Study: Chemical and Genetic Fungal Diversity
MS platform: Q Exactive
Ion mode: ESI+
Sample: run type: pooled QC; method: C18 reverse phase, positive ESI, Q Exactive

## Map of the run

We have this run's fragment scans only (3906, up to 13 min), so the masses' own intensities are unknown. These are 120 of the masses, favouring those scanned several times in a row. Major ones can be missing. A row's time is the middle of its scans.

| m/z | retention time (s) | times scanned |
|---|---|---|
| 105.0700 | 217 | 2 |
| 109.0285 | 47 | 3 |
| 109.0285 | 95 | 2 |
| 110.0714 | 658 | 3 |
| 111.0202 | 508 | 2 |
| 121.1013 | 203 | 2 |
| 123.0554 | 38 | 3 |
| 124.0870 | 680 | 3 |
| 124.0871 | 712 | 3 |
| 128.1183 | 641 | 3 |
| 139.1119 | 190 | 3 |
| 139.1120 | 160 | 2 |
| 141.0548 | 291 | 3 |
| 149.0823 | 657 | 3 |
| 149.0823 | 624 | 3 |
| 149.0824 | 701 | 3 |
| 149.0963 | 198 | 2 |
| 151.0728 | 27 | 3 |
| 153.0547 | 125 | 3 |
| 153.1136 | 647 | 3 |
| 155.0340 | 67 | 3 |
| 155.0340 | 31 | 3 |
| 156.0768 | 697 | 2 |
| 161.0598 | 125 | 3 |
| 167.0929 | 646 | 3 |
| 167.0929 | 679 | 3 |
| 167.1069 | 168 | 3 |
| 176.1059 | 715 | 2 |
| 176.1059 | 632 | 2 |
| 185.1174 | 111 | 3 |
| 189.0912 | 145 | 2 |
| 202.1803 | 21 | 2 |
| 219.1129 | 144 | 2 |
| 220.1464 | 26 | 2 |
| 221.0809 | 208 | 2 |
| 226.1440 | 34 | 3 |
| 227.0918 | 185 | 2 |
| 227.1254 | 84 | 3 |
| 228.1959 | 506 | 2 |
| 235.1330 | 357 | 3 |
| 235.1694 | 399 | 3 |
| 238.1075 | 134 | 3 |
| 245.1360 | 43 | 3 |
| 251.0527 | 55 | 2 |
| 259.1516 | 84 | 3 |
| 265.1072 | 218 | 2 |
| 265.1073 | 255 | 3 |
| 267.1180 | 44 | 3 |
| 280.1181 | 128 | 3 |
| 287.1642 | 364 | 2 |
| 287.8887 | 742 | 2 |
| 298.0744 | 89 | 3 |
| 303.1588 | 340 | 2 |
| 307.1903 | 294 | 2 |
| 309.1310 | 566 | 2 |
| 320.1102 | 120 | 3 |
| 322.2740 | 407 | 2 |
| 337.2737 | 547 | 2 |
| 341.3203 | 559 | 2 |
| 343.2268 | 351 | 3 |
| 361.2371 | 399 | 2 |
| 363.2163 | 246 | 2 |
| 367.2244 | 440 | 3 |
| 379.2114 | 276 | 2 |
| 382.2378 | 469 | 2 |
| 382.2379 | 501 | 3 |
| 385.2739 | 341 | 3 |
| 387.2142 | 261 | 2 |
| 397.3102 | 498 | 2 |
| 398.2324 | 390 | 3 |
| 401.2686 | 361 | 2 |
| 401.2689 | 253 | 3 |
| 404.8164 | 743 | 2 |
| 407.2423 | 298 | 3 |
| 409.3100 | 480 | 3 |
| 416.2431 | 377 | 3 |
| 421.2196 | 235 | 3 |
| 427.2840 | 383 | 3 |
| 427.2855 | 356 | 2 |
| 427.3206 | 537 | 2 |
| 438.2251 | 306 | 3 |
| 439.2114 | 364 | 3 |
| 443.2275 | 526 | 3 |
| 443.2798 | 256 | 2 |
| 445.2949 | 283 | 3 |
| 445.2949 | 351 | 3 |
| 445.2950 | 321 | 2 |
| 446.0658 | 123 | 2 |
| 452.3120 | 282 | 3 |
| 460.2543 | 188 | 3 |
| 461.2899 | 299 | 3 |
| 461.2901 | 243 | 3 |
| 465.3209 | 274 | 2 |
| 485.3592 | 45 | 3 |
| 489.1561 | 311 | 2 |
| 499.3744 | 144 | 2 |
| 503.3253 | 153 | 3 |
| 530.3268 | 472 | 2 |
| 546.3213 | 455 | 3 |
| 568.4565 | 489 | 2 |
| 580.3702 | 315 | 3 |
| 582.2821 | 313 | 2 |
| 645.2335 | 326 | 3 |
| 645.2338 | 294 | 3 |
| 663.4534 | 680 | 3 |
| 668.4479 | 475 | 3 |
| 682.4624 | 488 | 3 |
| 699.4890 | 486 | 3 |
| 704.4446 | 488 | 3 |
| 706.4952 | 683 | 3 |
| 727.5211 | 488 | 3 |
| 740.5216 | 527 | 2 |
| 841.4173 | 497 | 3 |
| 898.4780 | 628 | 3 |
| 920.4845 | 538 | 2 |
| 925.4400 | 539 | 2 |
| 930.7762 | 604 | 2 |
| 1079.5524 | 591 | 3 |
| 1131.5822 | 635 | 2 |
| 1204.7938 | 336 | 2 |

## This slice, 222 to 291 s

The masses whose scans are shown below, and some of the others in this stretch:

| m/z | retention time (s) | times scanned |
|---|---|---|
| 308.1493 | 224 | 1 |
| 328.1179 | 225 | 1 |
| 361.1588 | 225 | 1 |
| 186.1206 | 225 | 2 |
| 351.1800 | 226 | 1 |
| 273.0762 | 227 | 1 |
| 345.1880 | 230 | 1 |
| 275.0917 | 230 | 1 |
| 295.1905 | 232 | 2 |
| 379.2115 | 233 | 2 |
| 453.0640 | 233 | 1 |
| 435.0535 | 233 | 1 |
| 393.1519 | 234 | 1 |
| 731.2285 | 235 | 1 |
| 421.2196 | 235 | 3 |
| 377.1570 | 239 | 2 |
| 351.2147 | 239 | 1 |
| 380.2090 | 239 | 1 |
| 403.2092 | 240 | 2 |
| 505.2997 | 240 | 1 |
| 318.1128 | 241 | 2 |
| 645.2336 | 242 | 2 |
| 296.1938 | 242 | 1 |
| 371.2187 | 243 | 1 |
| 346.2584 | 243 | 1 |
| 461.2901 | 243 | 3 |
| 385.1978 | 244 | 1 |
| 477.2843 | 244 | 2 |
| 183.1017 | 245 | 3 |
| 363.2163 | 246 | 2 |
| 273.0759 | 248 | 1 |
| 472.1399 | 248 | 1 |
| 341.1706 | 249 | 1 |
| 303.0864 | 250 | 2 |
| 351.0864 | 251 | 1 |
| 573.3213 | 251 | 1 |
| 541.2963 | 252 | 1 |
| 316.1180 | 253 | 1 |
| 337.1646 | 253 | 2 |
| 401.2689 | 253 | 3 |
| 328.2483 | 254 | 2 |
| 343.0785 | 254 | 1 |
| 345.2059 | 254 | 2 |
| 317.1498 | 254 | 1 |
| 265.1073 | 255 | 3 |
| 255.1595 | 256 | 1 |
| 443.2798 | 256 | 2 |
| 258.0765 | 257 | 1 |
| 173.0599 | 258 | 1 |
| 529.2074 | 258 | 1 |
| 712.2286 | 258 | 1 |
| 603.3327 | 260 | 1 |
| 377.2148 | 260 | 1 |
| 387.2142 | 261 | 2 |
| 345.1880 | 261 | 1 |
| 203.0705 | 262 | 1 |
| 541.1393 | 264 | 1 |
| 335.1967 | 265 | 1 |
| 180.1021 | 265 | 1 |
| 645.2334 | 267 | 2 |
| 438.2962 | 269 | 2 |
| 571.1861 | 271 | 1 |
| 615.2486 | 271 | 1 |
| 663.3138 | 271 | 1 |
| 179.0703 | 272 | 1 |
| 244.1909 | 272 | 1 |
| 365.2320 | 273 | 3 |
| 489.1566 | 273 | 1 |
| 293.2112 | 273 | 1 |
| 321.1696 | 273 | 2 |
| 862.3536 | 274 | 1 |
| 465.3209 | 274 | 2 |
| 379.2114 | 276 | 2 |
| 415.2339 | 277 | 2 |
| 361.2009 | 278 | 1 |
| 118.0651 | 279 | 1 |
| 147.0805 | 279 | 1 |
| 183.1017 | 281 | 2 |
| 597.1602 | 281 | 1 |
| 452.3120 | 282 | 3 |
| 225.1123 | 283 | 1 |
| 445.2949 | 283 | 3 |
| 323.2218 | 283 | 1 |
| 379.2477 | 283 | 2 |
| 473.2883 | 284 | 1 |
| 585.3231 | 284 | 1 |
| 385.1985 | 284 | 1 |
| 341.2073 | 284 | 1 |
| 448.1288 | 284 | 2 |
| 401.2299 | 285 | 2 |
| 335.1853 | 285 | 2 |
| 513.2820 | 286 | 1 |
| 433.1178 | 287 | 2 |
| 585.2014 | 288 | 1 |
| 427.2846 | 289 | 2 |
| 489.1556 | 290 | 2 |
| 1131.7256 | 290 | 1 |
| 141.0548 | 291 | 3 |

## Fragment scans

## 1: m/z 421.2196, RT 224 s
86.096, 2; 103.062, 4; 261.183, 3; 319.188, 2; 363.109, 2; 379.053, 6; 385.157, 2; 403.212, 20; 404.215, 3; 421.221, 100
Fragments with one fitting formula: 86.096 C5H12N+.

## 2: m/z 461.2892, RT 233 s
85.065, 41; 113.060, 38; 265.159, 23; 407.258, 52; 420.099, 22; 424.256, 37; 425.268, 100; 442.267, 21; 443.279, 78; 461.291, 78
Ion formula C27H41O6+; adduct and structure open.
Peaks: 461.291 = C27H41O6+ precursor | 443.279 = C27H39O5+ loss of H2O | 425.268 = C27H37O4+ loss of 2 H2O | 407.258 = C27H35O3+ loss of 3 H2O | 113.060 = C6H9O2+ | 85.065 = C5H9O+

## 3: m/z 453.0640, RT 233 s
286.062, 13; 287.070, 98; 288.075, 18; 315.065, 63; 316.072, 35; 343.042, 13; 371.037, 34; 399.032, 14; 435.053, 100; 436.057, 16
C23H17O8S+; most likely C23H16O8S as [M+H]+. No structure assigned.
Peaks: 435.053 = C23H15O7S+ loss of H2O | 343.042 = C21H11O3S+ | 315.065 = C20H11O4+ | 287.070 = C19H11O3+ | 286.062 = C19H10O3+•

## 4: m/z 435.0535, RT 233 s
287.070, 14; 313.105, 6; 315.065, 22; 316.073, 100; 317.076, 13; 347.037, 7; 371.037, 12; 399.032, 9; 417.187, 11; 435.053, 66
Elutes with scan 3, and the two masses fit one molecule, C23H16O8S, as [M+H]+ there and [M+H-H2O]+ here. That would make the ion C23H15O7S+.
Peaks: 435.053 = C23H15O7S+ precursor | 347.037 = C20H11O4S+ loss of C3H4O3 | 316.073 = C20H12O4+• | 315.065 = C20H11O4+ | 287.070 = C19H11O3+

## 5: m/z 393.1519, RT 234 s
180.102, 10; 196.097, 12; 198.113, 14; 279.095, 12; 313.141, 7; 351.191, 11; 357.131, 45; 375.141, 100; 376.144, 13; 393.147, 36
Tentative composition C18H26NaO8+.
Peaks: 393.147 = C18H26NaO8+ precursor | 375.141 = C18H24NaO7+ loss of H2O | 313.141 = C17H22NaO4+ loss of CH4O4

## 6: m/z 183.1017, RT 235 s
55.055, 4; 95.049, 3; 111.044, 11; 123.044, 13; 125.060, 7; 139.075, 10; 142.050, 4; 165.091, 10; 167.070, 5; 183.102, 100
C10H15O3+; most likely C10H14O3 as [M+H]+. No structure assigned.
Peaks: 183.102 = C10H15O3+ precursor | 167.070 = C9H11O3+ loss of CH4 | 165.091 = C10H13O2+ loss of H2O | 139.075 = C8H11O2+ loss of C2H4O | 125.060 = C7H9O2+ loss of C3H6O | 123.044 = C7H7O2+ loss of C3H8O | 111.044 = C6H7O2+ loss of C4H8O | 95.049 = C6H7O+ loss of C4H8O2 | 55.055 = C4H7+

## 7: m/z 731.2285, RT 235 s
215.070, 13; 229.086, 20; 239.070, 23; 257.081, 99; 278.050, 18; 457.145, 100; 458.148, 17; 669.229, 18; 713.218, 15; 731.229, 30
Mass differences fit H2O to 713.218. Ranked ion formulas (unconfirmed): C32H38F3N2O14+ 0.61; C34H39N2O16+ 0.36. Top candidate: [M+H]+ of C32H37F3N2O14. If C32H38F3N2O14+: assigned product ions: 713.218 C32H36F3N2O13+, 278.050 C9H12NO9+, 257.081 C15H13O4+, 239.070 C15H11O3+, 229.086 C14H13O3+, 215.070 C13H11O3+.

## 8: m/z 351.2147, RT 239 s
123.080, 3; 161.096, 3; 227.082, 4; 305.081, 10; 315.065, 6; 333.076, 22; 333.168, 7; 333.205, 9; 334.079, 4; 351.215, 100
C18H32NaO5+; most likely C18H32O5 as [M+Na]+. No structure assigned.

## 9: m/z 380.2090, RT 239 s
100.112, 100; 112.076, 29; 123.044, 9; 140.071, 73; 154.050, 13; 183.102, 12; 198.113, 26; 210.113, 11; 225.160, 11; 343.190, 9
Fragments with one fitting formula: 154.050 C7H8NO3+, 140.071 C7H10NO2+, 123.044 C7H7O2+, 112.076 C6H10NO+, 100.112 C6H14N+.

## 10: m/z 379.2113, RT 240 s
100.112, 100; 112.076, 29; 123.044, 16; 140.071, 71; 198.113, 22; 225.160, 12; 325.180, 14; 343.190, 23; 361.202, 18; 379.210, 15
Tentative composition C21H31O6+. Some main peaks are unassigned, so the spectrum may be mixed.

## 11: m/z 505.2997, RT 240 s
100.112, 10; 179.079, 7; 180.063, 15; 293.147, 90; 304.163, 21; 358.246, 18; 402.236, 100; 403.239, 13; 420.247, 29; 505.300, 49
C24H42N4NaO6+; most likely C24H42N4O6 as [M+Na]+. No structure assigned.
Candidates for C24H42N4O6 [M+Na]+, with the chance of each: 13% CCC(C)C(NC(=O)C1CCCN1C(C)=O)C(=O)N(C)C(C(=O)N(C)C(C)C(=O)O)C(C)CC (in silico) | 87% something else
Peaks: 505.300 = C24H42N4NaO6+ precursor | 420.247 = C20H35N3NaO5+ loss of C4H7NO | 402.236 = C20H33N3NaO4+ | 358.246 = C19H33N3NaO2+ | 304.163 = C14H23N3NaO3+ | 293.147 = C13H22N2NaO4+ | 180.063 = C7H11NNaO3+ | 179.079 = C7H12N2NaO2+ | 100.112 = C6H14N+

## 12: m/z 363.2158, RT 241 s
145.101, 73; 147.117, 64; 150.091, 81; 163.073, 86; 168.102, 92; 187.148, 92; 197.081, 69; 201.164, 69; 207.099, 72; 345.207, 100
C21H31O5+; most likely C21H30O5 as [M+H]+. No structure assigned.
Peaks: 345.207 = C21H29O4+ loss of H2O | 201.164 = C15H21+ | 197.081 = C10H13O4+ | 187.148 = C14H19+ | 147.117 = C11H15+ | 145.101 = C11H13+

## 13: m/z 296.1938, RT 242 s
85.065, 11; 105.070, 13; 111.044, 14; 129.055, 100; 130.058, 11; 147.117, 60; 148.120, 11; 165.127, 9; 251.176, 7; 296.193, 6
C17H27O4+; most likely C17H26O4 as [M+H]+. No structure assigned. What was isolated is the M+1 isotope of that ion.

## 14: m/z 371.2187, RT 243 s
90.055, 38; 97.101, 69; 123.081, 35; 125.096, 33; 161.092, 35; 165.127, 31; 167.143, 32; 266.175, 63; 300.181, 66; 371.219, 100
Tentative composition C18H31N2O6+. Another ion of the same compound would help confirm this.
Peaks: 371.219 = C18H31N2O6+ precursor | 300.181 = C15H26NO5+ loss of C3H5NO | 266.175 = C15H24NO3+ | 167.143 = C11H19O+ | 165.127 = C11H17O+ | 161.092 = C6H13N2O3+ | 125.096 = C8H13O+ | 123.081 = C8H11O+ | 97.101 = C7H13+ | 90.055 = C3H8NO2+

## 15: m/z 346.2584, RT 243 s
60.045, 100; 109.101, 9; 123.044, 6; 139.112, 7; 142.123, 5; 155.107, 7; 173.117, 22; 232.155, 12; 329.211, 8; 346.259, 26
Comes out with scan 8, and the two masses fit one molecule, C18H32O5, as [M+Na]+ there and [M+NH4]+ here. The ion is then C18H36NO5+.
Peaks: 346.259 = C18H36NO5+ precursor | 232.155 = C11H22NO4+ | 173.117 = C9H17O3+ | 155.107 = C9H15O2+ | 142.123 = C8H16NO+ | 139.112 = C9H15O+ | 123.044 = C7H7O2+ | 109.101 = C8H13+ | 60.045 = C2H6NO+

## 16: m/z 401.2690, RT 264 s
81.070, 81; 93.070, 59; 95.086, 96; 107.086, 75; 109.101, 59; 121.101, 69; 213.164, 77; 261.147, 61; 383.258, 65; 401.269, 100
Level 3: related to the [M+H]+ ion of terpestacin, CC1=CCC2(C)C(=O)C(=O)C(=C(C)CO)C2CCC(C)C(O)CCC(C)=CCC1, with -H2 (-2.0157 Da). (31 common, 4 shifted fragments) Likely C25H36O4, observed as [M+H]+. Treat the relationship as a lead only.
Peaks: 401.269 = C25H37O4+ precursor | 383.258 = C25H35O3+ loss of H2O | 121.101 = C9H13+ | 109.101 = C8H13+ | 107.086 = C8H11+ | 95.086 = C7H11+ | 93.070 = C7H9+ | 81.070 = C6H9+

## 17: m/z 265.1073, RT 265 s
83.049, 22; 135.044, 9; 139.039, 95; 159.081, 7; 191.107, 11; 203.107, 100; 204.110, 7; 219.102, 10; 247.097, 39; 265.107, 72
Ion formula C14H17O5+; adduct and structure open.
Peaks: 265.107 = C14H17O5+ precursor | 247.097 = C14H15O4+ loss of H2O | 219.102 = C13H15O3+ loss of CH2O2 | 203.107 = C13H15O2+ loss of CH2O3 | 191.107 = C12H15O2+ loss of C2H2O3 | 159.081 = C11H11O+ | 139.039 = C7H7O3+ | 135.044 = C8H7O2+ | 83.049 = C5H7O+

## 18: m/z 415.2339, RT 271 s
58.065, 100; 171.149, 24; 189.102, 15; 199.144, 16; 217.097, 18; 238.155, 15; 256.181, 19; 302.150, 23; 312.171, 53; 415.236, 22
Tentoxin, C22H30N4O4, [M+H]+, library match (level 2). SMILES CC(C)CC1NC(=O)C(C)N(C)C(=O)CNC(=O)C(=Cc2ccccc2)N(C)C1=O No standard was run, so an isomer is possible. Compound class: Organic acids and derivatives / Carboxylic acids and derivatives.
Peaks: 415.236 = C22H31N4O4+ precursor | 312.171 = C18H22N3O2+ | 302.150 = C16H20N3O3+ | 256.181 = C16H22N3+ | 238.155 = C12H20N3O2+ | 217.097 = C12H13N2O2+ | 199.144 = C10H19N2O2+ | 189.102 = C11H13N2O+ | 171.149 = C9H19N2O+ | 58.065 = C3H8N+

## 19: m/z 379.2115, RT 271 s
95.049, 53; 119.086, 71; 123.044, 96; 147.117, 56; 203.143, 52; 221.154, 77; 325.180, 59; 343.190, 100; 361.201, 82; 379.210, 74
Ion formula C21H31O6+; adduct and structure open.
Peaks: 379.210 = C21H31O6+ precursor | 361.201 = C21H29O5+ loss of H2O | 343.190 = C21H27O4+ loss of 2 H2O | 325.180 = C21H25O3+ loss of 3 H2O | 221.154 = C14H21O2+ | 203.143 = C14H19O+ | 147.117 = C11H15+ | 123.044 = C7H7O2+ | 119.086 = C9H11+ | 95.049 = C6H7O+

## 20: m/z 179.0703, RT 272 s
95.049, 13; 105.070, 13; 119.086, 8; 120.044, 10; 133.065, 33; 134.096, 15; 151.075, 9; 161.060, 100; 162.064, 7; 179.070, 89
C10H11O3+; most likely C10H10O3 as [M+H]+. No structure assigned.
Peaks: 179.070 = C10H11O3+ precursor | 161.060 = C10H9O2+ loss of H2O | 151.075 = C9H11O2+ loss of CO | 133.065 = C9H9O+ loss of CH2O2 | 105.070 = C8H9+ loss of C2H2O3 | 95.049 = C6H7O+ loss of C4H4O2

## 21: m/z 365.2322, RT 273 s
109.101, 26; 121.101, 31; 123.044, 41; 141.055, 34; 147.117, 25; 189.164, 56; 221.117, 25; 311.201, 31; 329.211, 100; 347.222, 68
Ion formula C21H33O5+; adduct and structure open.
Peaks: 347.222 = C21H31O4+ loss of H2O | 329.211 = C21H29O3+ loss of 2 H2O | 311.201 = C21H27O2+ loss of 3 H2O | 221.117 = C13H17O3+ | 189.164 = C14H21+ | 147.117 = C11H15+ | 141.055 = C7H9O3+ | 123.044 = C7H7O2+ | 121.101 = C9H13+ | 109.101 = C8H13+

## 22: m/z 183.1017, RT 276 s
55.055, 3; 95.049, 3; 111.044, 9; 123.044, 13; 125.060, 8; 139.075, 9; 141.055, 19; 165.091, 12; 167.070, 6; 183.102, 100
C10H15O3+; most likely C10H14O3 as [M+H]+. No structure assigned.
Peaks: 183.102 = C10H15O3+ precursor | 167.070 = C9H11O3+ loss of CH4 | 165.091 = C10H13O2+ loss of H2O | 141.055 = C7H9O3+ loss of C3H6 | 139.075 = C8H11O2+ loss of C2H4O | 125.060 = C7H9O2+ loss of C3H6O | 123.044 = C7H7O2+ loss of C3H8O | 111.044 = C6H7O2+ loss of C4H8O | 95.049 = C6H7O+ loss of C4H8O2 | 55.055 = C4H7+

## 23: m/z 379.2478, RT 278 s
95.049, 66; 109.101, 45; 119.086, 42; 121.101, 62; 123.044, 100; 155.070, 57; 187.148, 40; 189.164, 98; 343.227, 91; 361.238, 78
Ion formula C22H35O5+; adduct and structure open. Likely class: Prenol lipids.
Peaks: 361.238 = C22H33O4+ loss of H2O | 343.227 = C22H31O3+ loss of 2 H2O | 189.164 = C14H21+ | 187.148 = C14H19+ | 155.070 = C8H11O3+ | 123.044 = C7H7O2+ | 121.101 = C9H13+ | 119.086 = C9H11+ | 109.101 = C8H13+ | 95.049 = C6H7O+

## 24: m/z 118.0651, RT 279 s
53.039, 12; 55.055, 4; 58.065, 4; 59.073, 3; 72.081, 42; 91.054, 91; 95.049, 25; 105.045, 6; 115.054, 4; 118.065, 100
Ion formula C8H8N+; adduct and structure open.
Peaks: 118.065 = C8H8N+ precursor | 91.054 = C7H7+ loss of HCN | 53.039 = C4H5+ loss of C4H3N

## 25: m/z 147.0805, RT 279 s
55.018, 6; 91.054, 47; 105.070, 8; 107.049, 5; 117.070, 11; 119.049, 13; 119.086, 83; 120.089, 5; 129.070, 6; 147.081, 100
Ion formula C10H11O+; adduct and structure open.
Peaks: 147.081 = C10H11O+ precursor | 129.070 = C10H9+ loss of H2O | 119.086 = C9H11+ loss of CO | 119.049 = C8H7O+ loss of C2H4 | 117.070 = C9H9+ loss of CH2O | 107.049 = C7H7O+ loss of C3H4 | 105.070 = C8H9+ loss of C2H2O | 91.054 = C7H7+ loss of C3H4O | 55.018 = C3H3O+ loss of C7H8

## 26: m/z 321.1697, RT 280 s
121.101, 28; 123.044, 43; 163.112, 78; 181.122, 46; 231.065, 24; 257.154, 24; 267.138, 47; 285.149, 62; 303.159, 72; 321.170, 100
C18H25O5+; most likely C18H24O5 as [M+H]+. No structure assigned.
Candidates for C18H24O5 [M+H]+, with the chance of each: 4% CC12CCC3C(CCC4(O)C(O)C(=O)C=CC34O)C1CCC2=O | 3% Tricycloalternarene L, CC(CCC(=O)O)C1=CCC2(C)OC3=C(CC12)C(=O)CCC3O | 3% Tricycloalternarene a, CC(CCC(=O)O)C1=CCC2(C)OC3=C(CC12)C(=O)C(O)CC3 | 90% something else
Peaks: 321.170 = C18H25O5+ precursor | 303.159 = C18H23O4+ loss of H2O | 285.149 = C18H21O3+ loss of 2 H2O | 267.138 = C18H19O2+ loss of 3 H2O | 257.154 = C17H21O2+ loss of CH2O2 + H2O | 181.122 = C11H17O2+ | 163.112 = C11H15O+ | 123.044 = C7H7O2+ | 121.101 = C9H13+

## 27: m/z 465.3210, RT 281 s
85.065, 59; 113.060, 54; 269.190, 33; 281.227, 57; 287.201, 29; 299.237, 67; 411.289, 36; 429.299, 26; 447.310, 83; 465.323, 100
Ion formula C27H45O6+; adduct and structure open.
Peaks: 465.323 = C27H45O6+ precursor | 447.310 = C27H43O5+ loss of H2O | 429.299 = C27H41O4+ loss of 2 H2O | 411.289 = C27H39O3+ loss of 3 H2O | 299.237 = C21H31O+ | 287.201 = C19H27O2+ | 113.060 = C6H9O2+ | 85.065 = C5H9O+

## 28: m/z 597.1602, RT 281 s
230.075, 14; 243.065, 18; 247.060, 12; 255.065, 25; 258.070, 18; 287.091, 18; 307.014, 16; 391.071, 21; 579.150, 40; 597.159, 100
Best formula C24H21FN10O8 as [M+H]+; not identified further.
Peaks: 597.159 = C24H22FN10O8+ precursor | 579.150 = C24H20FN10O7+ loss of H2O | 255.065 = C15H11O4+ | 243.065 = C14H11O4+

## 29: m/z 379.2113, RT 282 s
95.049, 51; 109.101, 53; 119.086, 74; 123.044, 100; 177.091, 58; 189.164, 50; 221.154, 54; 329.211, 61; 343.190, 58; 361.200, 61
Ion formula C21H31O6+; adduct and structure open.
Peaks: 361.200 = C21H29O5+ loss of H2O | 343.190 = C21H27O4+ loss of 2 H2O | 221.154 = C14H21O2+ | 189.164 = C14H21+ | 177.091 = C11H13O2+ | 123.044 = C7H7O2+ | 119.086 = C9H11+ | 109.101 = C8H13+ | 95.049 = C6H7O+

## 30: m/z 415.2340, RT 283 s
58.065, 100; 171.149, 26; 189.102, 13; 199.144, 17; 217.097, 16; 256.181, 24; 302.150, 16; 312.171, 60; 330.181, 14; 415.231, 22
Tentoxin, C22H30N4O4, [M+H]+, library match (level 2). SMILES C1(=O)NC(CC(C)C)C(=O)N(C)C(=Cc2ccccc2)C(=O)NCC(=O)N(C)C1C A positional isomer or stereoisomer could give the same spectrum. Belongs to Carboxylic acids and derivatives.
Peaks: 415.231 = C22H31N4O4+ precursor | 330.181 = C18H24N3O3+ loss of C4H7NO | 312.171 = C18H22N3O2+ | 302.150 = C16H20N3O3+ | 256.181 = C16H22N3+ | 217.097 = C12H13N2O2+ | 199.144 = C10H19N2O2+ | 189.102 = C11H13N2O+ | 171.149 = C9H19N2O+ | 58.065 = C3H8N+

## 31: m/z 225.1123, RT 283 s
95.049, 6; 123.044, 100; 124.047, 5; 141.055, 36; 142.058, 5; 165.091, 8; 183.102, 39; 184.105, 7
C12H17O4+; most likely C12H16O4 as [M+H]+. No structure assigned.
Peaks: 183.102 = C10H15O3+ loss of C2H2O | 165.091 = C10H13O2+ loss of C2H4O2 | 141.055 = C7H9O3+ loss of C5H8O | 123.044 = C7H7O2+ | 95.049 = C6H7O+

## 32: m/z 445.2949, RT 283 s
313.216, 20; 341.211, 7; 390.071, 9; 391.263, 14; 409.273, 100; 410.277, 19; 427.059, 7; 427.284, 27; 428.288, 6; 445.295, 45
Ion formula C27H41O5+; adduct and structure open.
Peaks: 445.295 = C27H41O5+ precursor | 427.284 = C27H39O4+ loss of H2O | 409.273 = C27H37O3+ loss of 2 H2O | 391.263 = C27H35O2+ loss of 3 H2O | 341.211 = C22H29O3+ | 313.216 = C21H29O2+

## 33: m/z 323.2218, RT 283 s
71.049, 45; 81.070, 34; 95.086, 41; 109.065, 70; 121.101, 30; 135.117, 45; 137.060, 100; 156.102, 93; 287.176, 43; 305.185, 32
Tentative composition C19H31O4+.
Peaks: 137.060 = C8H9O2+ | 135.117 = C10H15+ | 121.101 = C9H13+ | 109.065 = C7H9O+ | 95.086 = C7H11+ | 81.070 = C6H9+ | 71.049 = C4H7O+

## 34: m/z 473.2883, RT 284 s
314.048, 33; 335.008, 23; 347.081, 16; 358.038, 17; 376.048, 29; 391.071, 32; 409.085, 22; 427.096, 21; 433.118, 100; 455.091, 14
Not annotated.

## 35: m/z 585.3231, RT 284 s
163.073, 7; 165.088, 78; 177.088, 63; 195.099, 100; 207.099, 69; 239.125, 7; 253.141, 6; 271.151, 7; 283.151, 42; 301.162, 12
Ranked ion formulas (unconfirmed): C28H50NaO11+ 0.15.

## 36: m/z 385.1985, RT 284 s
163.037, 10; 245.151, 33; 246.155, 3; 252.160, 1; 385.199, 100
C21H30NaO5+; most likely C21H30O5 as [M+Na]+. No structure assigned.
Candidates for C21H30O5 [M+Na]+, with the chance of each: 6% Talarolutin A, CC1CC(=O)C2=C(O1)OC1(C)CCC3C(C)(C)C(O)CC(=O)C3(C)C1C2 | 4% CC1CC(=O)C2=C(O1)OC1(C)CCC3(O)C(C)(C)CCC(=O)C3(C)C1C2 | 90% something else
Peaks: 385.199 = C21H30NaO5+ precursor | 245.151 = C14H22NaO2+ | 163.037 = C7H8NaO3+

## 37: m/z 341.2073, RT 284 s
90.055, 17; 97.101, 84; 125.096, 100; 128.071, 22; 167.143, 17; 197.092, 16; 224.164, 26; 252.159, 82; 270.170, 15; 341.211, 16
Tentative composition C17H29N2O5+.
Peaks: 341.211 = C17H29N2O5+ precursor | 270.170 = C14H24NO4+ loss of C3H5NO | 252.159 = C14H22NO3+ loss of C3H7NO2 | 224.164 = C13H22NO2+ | 197.092 = C9H13N2O3+ | 167.143 = C11H19O+ | 128.071 = C6H10NO2+ | 125.096 = C8H13O+ | 97.101 = C7H13+ | 90.055 = C3H8NO2+

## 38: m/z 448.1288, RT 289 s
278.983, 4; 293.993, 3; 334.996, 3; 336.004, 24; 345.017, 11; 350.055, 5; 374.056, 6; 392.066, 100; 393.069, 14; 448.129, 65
Reads as metal adduct ion.

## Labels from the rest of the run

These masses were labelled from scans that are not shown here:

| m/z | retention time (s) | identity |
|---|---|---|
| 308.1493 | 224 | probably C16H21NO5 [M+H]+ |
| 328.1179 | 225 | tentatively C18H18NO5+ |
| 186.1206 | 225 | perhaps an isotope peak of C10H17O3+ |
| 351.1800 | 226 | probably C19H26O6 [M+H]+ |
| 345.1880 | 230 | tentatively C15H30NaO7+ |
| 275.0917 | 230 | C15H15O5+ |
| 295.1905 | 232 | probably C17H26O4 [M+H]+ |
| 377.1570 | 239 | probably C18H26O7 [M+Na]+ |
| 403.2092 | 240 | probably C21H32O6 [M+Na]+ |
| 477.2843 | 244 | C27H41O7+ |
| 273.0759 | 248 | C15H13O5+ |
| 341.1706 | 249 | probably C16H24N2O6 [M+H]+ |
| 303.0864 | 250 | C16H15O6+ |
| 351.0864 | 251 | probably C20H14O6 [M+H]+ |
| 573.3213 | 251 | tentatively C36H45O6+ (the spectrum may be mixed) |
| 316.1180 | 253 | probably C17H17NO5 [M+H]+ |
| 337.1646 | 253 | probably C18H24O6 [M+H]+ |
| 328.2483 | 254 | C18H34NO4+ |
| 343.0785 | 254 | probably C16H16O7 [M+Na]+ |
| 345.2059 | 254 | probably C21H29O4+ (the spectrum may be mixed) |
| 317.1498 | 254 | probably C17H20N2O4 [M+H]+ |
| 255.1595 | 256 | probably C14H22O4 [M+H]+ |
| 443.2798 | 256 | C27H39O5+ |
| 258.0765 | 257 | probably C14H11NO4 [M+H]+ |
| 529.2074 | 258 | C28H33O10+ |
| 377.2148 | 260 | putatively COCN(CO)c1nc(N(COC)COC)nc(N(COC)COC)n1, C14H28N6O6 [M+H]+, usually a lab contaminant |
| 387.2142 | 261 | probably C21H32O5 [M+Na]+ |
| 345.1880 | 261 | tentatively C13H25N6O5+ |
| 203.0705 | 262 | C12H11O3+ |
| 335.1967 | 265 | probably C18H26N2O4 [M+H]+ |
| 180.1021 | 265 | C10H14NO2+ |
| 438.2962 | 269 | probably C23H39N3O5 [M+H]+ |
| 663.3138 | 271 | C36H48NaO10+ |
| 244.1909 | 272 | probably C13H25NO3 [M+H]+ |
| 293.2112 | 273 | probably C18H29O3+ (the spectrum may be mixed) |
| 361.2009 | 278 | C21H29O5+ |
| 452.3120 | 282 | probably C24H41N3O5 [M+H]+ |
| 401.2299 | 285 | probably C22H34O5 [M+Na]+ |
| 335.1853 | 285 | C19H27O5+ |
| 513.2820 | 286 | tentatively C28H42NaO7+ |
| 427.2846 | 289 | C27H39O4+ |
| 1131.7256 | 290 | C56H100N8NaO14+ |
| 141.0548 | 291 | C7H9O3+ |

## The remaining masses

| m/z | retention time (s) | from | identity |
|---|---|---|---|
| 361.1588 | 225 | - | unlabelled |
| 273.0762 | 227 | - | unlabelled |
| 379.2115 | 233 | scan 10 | tentatively C21H31O6+ (the spectrum may be mixed) |
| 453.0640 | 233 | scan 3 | probably C23H16O8S [M+H]+ |
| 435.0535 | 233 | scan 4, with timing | probably [M+H-H2O]+ of the molecule that gives 453.0640 (C23H16O8S) |
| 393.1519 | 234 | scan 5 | tentatively C18H26NaO8+ |
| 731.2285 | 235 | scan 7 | unlabelled |
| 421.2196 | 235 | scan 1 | unlabelled |
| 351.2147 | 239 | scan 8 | probably C18H32O5 [M+Na]+ |
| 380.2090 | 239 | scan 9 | unlabelled |
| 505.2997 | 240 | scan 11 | probably C24H42N4O6 [M+Na]+ |
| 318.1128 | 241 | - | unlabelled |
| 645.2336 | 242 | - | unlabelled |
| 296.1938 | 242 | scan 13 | perhaps an isotope peak of C17H27O4+ |
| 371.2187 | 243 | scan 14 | tentatively C18H31N2O6+ |
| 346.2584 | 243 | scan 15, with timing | probably [M+NH4]+ of the molecule that gives 351.2147 (C18H32O5) |
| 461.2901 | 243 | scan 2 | C27H41O6+ |
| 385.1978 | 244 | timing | probably [M+Na]+ of the molecule that gives 363.2163 (C21H30O5) |
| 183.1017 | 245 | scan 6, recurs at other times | probably C10H14O3 [M+H]+ (perhaps background, or a peak's tail) |
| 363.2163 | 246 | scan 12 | probably C21H30O5 [M+H]+ |
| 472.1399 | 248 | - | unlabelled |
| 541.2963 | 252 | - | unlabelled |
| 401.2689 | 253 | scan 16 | probably C25H36O4 [M+H]+ |
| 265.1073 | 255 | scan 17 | C14H17O5+ |
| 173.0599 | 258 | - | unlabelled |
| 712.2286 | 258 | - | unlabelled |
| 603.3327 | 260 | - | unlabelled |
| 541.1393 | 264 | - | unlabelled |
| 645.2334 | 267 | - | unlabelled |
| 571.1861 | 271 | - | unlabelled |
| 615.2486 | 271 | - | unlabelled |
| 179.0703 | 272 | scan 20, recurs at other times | probably C10H10O3 [M+H]+ (perhaps background, or a peak's tail) |
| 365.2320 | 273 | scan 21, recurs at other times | C21H33O5+ (perhaps background, or a peak's tail) |
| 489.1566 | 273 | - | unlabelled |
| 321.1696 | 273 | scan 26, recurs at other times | probably C18H24O5 [M+H]+ (perhaps background, or a peak's tail) |
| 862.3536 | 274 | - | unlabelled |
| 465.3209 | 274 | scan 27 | C27H45O6+ |
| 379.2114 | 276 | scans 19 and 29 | C21H31O6+ |
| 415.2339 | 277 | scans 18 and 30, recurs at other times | putatively Tentoxin or an isomer, C22H30N4O4 [M+H]+ (perhaps background, or a peak's tail) |
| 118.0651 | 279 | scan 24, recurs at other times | C8H8N+ (perhaps background, or a peak's tail) |
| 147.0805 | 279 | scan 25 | C10H11O+ |
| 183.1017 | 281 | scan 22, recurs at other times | probably C10H14O3 [M+H]+ (perhaps background, or a peak's tail) |
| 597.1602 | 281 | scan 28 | probably C24H21FN10O8 [M+H]+ |
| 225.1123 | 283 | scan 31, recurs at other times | probably C12H16O4 [M+H]+ (perhaps background, or a peak's tail) |
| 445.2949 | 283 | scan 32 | C27H41O5+ |
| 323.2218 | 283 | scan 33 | tentatively C19H31O4+ |
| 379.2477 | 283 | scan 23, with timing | probably [M+H]+ of the molecule that gives 401.2299 (C22H34O5) |
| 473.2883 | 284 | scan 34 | unlabelled |
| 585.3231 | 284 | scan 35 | unlabelled |
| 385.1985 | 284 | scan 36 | probably C21H30O5 [M+Na]+ |
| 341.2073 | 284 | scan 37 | tentatively C17H29N2O5+ |
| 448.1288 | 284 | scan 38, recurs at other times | probably a metal adduct ion (perhaps background, or a peak's tail) |
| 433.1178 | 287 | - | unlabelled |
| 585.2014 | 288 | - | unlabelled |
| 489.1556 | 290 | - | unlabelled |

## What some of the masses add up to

- At 233 s, 2 masses probably come from one molecule, C23H16O8S: 453.0640 [M+H]+ and 435.0535 [M+H-H2O]+.
- At 239 s, 2 masses probably come from one molecule, C18H32O5: 351.2147 [M+Na]+ and 346.2584 [M+NH4]+.
- At 246 s, 2 masses probably come from one molecule, C21H30O5: 363.2163 [M+H]+ and 385.1978 [M+Na]+.
- At 285 s, 2 masses probably come from one molecule, C22H34O5: 401.2299 [M+Na]+ and 379.2477 [M+H]+.